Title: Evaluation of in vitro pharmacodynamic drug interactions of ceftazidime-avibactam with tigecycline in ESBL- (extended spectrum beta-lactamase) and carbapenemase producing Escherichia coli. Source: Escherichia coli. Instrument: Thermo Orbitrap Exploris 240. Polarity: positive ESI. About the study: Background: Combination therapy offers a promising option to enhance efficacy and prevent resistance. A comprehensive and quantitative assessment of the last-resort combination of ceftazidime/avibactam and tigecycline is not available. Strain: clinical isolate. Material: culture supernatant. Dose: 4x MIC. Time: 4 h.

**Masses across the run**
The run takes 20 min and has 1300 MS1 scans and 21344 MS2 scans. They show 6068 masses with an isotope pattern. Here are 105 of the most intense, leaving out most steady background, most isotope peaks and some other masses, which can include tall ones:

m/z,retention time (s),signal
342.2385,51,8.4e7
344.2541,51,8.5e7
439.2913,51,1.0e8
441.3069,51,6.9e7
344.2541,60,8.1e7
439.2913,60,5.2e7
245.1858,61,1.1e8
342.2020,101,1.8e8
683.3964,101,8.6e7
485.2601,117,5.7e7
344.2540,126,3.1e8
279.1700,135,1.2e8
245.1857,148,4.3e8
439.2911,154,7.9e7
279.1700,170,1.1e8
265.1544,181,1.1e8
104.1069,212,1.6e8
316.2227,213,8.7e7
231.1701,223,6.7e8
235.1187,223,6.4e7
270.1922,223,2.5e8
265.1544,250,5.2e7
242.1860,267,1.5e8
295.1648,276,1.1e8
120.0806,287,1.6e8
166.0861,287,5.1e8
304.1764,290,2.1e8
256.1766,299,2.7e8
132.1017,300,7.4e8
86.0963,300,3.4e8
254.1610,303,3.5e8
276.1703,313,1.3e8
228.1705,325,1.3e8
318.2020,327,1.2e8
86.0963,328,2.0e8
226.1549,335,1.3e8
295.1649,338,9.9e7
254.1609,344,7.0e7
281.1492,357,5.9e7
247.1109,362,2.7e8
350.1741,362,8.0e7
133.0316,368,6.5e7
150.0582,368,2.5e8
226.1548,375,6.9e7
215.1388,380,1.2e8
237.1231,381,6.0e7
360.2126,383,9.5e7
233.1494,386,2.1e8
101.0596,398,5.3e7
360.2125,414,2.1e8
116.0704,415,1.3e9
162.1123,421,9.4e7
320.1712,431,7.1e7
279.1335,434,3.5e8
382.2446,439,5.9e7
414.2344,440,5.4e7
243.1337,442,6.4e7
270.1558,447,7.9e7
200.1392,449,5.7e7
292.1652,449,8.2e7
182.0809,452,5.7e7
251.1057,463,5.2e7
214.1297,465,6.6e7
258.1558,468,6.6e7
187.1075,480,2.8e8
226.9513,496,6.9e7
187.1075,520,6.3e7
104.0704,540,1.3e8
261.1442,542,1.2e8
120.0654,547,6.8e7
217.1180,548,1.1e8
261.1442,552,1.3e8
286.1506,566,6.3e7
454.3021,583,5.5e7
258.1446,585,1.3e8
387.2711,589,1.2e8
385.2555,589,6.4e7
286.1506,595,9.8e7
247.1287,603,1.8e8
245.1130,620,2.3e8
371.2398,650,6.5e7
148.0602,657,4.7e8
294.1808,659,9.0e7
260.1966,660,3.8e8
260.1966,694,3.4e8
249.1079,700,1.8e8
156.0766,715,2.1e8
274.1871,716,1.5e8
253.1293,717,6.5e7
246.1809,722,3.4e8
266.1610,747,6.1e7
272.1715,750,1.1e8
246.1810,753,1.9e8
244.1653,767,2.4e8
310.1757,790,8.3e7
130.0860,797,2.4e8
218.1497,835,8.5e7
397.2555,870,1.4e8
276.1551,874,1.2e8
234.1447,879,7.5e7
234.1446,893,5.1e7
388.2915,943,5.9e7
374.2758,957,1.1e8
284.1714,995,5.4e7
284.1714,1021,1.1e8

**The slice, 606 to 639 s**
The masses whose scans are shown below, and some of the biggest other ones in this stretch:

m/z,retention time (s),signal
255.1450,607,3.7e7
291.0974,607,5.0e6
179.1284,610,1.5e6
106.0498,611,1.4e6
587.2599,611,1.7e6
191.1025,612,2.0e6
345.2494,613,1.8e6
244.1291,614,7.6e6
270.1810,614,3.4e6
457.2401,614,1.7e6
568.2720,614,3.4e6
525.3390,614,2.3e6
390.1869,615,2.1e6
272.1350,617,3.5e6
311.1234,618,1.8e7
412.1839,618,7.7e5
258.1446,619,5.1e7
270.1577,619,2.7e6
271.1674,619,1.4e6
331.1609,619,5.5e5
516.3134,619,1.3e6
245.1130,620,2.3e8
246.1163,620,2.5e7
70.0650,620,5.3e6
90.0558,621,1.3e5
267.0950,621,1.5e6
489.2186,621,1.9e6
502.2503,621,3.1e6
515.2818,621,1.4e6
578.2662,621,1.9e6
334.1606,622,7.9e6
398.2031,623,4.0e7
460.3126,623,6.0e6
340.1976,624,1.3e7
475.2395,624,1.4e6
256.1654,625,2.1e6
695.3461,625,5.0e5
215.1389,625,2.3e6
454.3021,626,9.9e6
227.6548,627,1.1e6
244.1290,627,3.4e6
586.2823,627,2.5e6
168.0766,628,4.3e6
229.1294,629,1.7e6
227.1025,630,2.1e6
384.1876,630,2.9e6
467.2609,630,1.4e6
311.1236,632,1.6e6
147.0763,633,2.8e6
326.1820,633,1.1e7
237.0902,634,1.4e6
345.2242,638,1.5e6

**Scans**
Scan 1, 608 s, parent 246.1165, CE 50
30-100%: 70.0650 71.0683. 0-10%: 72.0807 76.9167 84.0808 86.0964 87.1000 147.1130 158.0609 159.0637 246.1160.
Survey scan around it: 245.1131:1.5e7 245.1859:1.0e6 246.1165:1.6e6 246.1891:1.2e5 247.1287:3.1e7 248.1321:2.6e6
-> The ion is C10H17N2O5+. What was isolated is the M+1 isotope of that ion.

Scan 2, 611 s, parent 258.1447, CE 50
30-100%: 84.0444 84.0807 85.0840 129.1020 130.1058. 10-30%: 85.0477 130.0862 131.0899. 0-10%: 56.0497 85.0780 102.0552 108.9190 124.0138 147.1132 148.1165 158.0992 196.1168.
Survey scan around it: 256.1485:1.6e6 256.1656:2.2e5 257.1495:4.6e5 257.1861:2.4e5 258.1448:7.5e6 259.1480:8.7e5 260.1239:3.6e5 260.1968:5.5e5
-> Neutral losses: C5H7NO3 to 129.1020. Best ion formula, uncertain: C11H20N3O4+. Possibly formed in the source.

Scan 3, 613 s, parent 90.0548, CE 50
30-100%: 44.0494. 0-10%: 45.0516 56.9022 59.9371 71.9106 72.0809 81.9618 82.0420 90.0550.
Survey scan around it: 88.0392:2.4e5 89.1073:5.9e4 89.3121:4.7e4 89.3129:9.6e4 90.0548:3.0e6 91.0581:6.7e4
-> Neutral losses: CH2O2 to 44.0494. Tentatively Alanine, CC(N)C(=O)O (C3H7NO2, [M+H]+). Class: Carboxylic acids and derivatives.
Structure candidates for C3H7NO2 [M+H]+, most likely first: Alanine, CC(N)C(=O)O (0.51) | Sarcosine, CNCC(=O)O (0.13) | other (0.36)

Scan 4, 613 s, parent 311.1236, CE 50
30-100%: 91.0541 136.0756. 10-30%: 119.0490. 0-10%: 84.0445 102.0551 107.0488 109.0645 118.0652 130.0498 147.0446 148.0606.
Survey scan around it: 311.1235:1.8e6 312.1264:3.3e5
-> [M+H]+ of C14H18N2O6; probably tyrosylglutamic acid, NC(Cc1ccc(O)cc1)C(=O)NC(CCC(=O)O)C(=O)O or a near isomer. Class: Carboxylic acids and derivatives.

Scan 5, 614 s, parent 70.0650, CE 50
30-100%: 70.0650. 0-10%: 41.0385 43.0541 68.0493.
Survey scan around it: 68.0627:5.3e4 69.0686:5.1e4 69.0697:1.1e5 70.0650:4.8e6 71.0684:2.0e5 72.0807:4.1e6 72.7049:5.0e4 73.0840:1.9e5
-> Neutral losses: HCN to 43.0541. The ion is C4H8N+. Possibly formed in the source.

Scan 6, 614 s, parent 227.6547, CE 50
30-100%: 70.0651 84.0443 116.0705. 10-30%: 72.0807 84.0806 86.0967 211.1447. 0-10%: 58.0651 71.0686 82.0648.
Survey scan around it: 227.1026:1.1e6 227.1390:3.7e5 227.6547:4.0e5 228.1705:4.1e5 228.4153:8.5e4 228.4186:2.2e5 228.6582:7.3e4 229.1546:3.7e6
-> Formula: undetermined. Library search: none.

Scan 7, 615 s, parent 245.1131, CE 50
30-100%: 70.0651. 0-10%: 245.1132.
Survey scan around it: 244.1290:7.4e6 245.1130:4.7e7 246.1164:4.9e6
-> The ion is C10H17N2O5+. This scan alone may not settle the call.
Structure candidates for C10H16N2O5 [M+H]+, most likely first: Prolylglutamic acid, O=C(O)CCC(NC(=O)C1CCCN1)C(=O)O (0.30) | other (0.70)

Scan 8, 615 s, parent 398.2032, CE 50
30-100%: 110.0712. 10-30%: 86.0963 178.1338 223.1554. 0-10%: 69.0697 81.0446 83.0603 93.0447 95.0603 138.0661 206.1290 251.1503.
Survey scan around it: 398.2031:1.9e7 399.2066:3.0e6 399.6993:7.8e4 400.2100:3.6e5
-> Tentatively CCC(C)C(NC(=O)C(N)Cc1cnc[nH]1)C(=O)NC(CCC(=O)O)C(=O)O or a related isomer (C17H27N5O6, [M+H]+). Class: Polypeptides.
Structure candidates for C17H27N5O6 [M+H]+, most likely first: CCC(C)C(NC(=O)C(N)Cc1cnc[nH]1)C(=O)NC(CCC(=O)O)C(=O)O (0.40) | CC(C)CC(NC(=O)C(N)Cc1cnc[nH]1)C(=O)NC(CCC(=O)O)C(=O)O (0.08) | other (0.52)

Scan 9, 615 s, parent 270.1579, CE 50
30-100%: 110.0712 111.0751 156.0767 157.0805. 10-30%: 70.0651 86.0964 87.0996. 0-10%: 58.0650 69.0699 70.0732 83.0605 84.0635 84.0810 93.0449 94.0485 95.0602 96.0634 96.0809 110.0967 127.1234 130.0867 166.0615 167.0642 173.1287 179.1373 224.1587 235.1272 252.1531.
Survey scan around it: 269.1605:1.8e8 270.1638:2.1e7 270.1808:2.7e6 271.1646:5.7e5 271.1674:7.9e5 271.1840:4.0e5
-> Small ions: 156.0767 C6H10N3O2+, 110.0712 C5H8N3+, 95.0602 C5H7N2+, 86.0964 C5H12N+, 70.0651 C4H8N+. Commonly read as 110.0712 (histidine immonium), 86.0964 (leucine or isoleucine immonium), though other structures fit. Formula: undetermined. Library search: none. The spectrum may be mixed.

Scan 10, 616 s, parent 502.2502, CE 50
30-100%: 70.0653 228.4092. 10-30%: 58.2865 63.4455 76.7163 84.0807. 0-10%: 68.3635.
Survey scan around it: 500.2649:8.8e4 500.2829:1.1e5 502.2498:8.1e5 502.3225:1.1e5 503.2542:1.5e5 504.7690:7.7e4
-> The ion is C21H36N5O9+. This scan alone may not settle the call. Much of the strong signal is not assigned to this ion.

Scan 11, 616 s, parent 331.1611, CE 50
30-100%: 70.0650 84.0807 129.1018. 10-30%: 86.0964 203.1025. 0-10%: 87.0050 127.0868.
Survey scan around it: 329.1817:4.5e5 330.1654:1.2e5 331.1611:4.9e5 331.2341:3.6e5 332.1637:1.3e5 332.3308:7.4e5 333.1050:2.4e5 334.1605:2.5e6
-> Ion C13H23N4O6+, likely [M+H]+ of C13H22N4O6; structure open. Class: Polypeptides.

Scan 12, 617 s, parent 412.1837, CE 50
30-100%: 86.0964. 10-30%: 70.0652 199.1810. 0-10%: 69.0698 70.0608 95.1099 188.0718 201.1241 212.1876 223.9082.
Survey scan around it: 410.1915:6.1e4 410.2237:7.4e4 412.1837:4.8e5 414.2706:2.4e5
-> Best ion formula, uncertain: C15H31N3O8P+.

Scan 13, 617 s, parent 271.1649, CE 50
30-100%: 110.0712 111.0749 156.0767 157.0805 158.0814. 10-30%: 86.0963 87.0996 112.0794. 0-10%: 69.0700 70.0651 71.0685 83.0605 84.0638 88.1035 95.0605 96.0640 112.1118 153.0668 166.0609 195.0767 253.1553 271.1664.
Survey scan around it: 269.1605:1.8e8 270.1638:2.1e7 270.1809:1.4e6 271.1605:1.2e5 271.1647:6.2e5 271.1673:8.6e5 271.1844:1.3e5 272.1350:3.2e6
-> Small ions: 158.0814 C7H12NO3+, 110.0712 C5H8N3+, 86.0963 C5H12N+, 83.0605 C4H7N2+, 70.0651 C4H8N+. Commonly read as 110.0712 (histidine immonium), 86.0963 (leucine or isoleucine immonium), though other structures fit. Formula: undetermined. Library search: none. The spectrum may be mixed.

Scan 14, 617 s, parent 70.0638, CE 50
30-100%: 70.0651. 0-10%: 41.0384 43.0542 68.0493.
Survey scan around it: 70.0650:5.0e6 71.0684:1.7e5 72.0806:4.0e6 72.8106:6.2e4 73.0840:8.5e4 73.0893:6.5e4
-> Best ion formula, uncertain: C4H8N+.

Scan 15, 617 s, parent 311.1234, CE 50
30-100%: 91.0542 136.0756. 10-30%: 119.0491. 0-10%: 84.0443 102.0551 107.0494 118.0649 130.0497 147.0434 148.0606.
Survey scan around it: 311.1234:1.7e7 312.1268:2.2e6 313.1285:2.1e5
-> [M+H]+ of C14H18N2O6; probably tyrosylglutamic acid, NC(Cc1ccc(O)cc1)C(=O)NC(CCC(=O)O)C(=O)O or a near isomer. Class: Carboxylic acids and derivatives.

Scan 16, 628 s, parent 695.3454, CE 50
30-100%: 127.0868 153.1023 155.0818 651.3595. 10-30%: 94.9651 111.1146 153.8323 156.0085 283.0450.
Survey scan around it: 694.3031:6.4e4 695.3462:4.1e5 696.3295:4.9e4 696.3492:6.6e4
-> Best ion formula, uncertain: C28H51N6O14+. This ion alone may not settle the call.

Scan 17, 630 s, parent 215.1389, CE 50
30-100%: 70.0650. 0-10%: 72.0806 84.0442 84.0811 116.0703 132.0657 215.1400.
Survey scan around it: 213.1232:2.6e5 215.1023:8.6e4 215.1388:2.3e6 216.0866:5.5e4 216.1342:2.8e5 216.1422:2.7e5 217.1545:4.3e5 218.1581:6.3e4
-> [M+H]+ of C10H18N2O3; probably H-Pro-Val-OH, CC(C)C(NC(=O)C1CCCN1)C(=O)O or a near isomer. Class: Carboxylic acids and derivatives.

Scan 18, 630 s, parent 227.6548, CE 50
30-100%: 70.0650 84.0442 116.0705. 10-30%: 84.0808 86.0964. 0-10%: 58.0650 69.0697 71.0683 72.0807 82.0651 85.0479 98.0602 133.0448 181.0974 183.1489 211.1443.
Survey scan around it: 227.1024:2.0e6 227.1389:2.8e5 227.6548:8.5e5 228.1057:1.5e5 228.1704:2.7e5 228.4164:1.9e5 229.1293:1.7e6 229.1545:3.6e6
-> Formula: undetermined. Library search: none.

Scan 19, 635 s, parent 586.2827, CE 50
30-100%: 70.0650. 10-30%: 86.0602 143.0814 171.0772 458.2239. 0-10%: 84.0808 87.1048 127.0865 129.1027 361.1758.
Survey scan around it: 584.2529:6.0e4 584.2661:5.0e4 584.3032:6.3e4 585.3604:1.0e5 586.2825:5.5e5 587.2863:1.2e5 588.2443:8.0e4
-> Ion C24H40N7O10+, likely [M+H]+ of C24H39N7O10; structure open. Class: Polypeptides.

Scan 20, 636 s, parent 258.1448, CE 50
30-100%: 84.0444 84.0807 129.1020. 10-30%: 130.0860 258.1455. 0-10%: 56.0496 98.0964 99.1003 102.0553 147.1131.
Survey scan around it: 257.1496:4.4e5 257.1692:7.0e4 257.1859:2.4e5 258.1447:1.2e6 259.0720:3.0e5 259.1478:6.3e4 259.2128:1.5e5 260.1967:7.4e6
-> The ion is C11H20N3O4+. Class: Carboxylic acids and derivatives.

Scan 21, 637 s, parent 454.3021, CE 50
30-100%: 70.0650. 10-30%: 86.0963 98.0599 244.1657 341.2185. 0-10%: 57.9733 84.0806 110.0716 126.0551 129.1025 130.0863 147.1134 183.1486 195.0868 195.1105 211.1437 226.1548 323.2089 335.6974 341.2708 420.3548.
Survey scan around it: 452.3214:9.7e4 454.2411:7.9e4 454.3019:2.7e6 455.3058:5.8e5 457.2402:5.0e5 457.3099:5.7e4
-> Ion C22H40N5O5+, likely [M+H]+ of C22H39N5O5; structure open. Class: Polypeptides.
Structure candidates for C22H39N5O5 [M+H]+, most likely first: CCC(C)C(N)C(=O)N1CCCC1C(=O)N1CCCC1C(=O)NC(CCCCN)C(=O)O (in silico) (0.20) | other (0.80)

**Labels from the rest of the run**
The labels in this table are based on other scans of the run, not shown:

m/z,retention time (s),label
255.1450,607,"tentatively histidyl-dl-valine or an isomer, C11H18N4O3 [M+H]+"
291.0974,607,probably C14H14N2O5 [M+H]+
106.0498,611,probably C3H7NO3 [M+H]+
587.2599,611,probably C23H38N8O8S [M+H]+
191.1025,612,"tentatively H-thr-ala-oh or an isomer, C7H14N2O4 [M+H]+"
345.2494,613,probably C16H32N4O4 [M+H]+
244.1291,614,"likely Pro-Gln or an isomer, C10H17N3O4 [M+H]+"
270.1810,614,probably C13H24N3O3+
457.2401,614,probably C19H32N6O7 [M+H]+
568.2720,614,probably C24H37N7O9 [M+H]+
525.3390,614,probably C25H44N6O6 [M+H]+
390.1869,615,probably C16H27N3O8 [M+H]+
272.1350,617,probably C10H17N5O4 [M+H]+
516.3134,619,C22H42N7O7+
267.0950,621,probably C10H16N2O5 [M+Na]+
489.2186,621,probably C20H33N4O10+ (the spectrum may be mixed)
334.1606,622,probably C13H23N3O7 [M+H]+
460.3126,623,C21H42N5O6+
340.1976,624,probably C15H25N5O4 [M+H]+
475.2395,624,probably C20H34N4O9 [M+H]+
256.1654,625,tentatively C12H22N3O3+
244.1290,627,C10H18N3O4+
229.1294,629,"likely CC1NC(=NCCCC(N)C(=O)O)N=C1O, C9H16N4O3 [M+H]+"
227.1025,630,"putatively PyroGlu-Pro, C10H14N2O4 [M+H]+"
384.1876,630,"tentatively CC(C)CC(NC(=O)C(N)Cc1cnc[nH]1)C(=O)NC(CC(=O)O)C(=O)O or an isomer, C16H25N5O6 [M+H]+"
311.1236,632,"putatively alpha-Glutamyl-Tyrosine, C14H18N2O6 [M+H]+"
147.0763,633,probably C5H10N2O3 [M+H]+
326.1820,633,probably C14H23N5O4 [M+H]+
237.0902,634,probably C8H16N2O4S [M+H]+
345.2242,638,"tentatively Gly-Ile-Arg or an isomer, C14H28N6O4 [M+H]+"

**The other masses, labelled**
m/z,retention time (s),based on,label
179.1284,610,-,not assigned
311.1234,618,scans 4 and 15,"likely tyrosylglutamic acid or an isomer, C14H18N2O6 [M+H]+"
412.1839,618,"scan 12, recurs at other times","tentatively C15H31N3O8P+ (perhaps background, or a peak's tail)"
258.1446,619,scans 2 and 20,tentatively C11H20N3O4+
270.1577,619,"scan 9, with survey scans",probably an isotope peak of 269.1606
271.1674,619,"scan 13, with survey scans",probably an isotope peak of 269.1606
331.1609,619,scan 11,probably C13H22N4O6 [M+H]+
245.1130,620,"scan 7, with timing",probably [M+H]+ of the molecule that gives 267.0950 (C10H16N2O5)
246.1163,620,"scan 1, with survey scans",probably an isotope peak of 245.1130
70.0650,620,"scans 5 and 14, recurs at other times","C4H8N+ (perhaps background, or a peak's tail)"
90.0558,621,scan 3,"tentatively Alanine, C3H7NO2 [M+H]+"
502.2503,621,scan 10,probably C21H36N5O9+ (the spectrum may be mixed)
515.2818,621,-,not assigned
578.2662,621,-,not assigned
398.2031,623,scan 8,"tentatively CCC(C)C(NC(=O)C(N)Cc1cnc[nH]1)C(=O)NC(CCC(=O)O)C(=O)O or an isomer, C17H27N5O6 [M+H]+"
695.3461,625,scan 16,tentatively C28H51N6O14+
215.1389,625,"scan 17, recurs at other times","likely H-Pro-Val-OH or an isomer, C10H18N2O3 [M+H]+ (perhaps background, or a peak's tail)"
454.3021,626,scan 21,probably C22H39N5O5 [M+H]+
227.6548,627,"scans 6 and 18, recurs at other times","not assigned (perhaps background, or a peak's tail)"
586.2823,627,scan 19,probably C24H39N7O10 [M+H]+
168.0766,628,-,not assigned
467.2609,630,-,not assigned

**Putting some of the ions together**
- At 621 s, 2 masses probably come from one molecule, C10H16N2O5: 267.0950 [M+Na]+ and 245.1130 [M+H]+.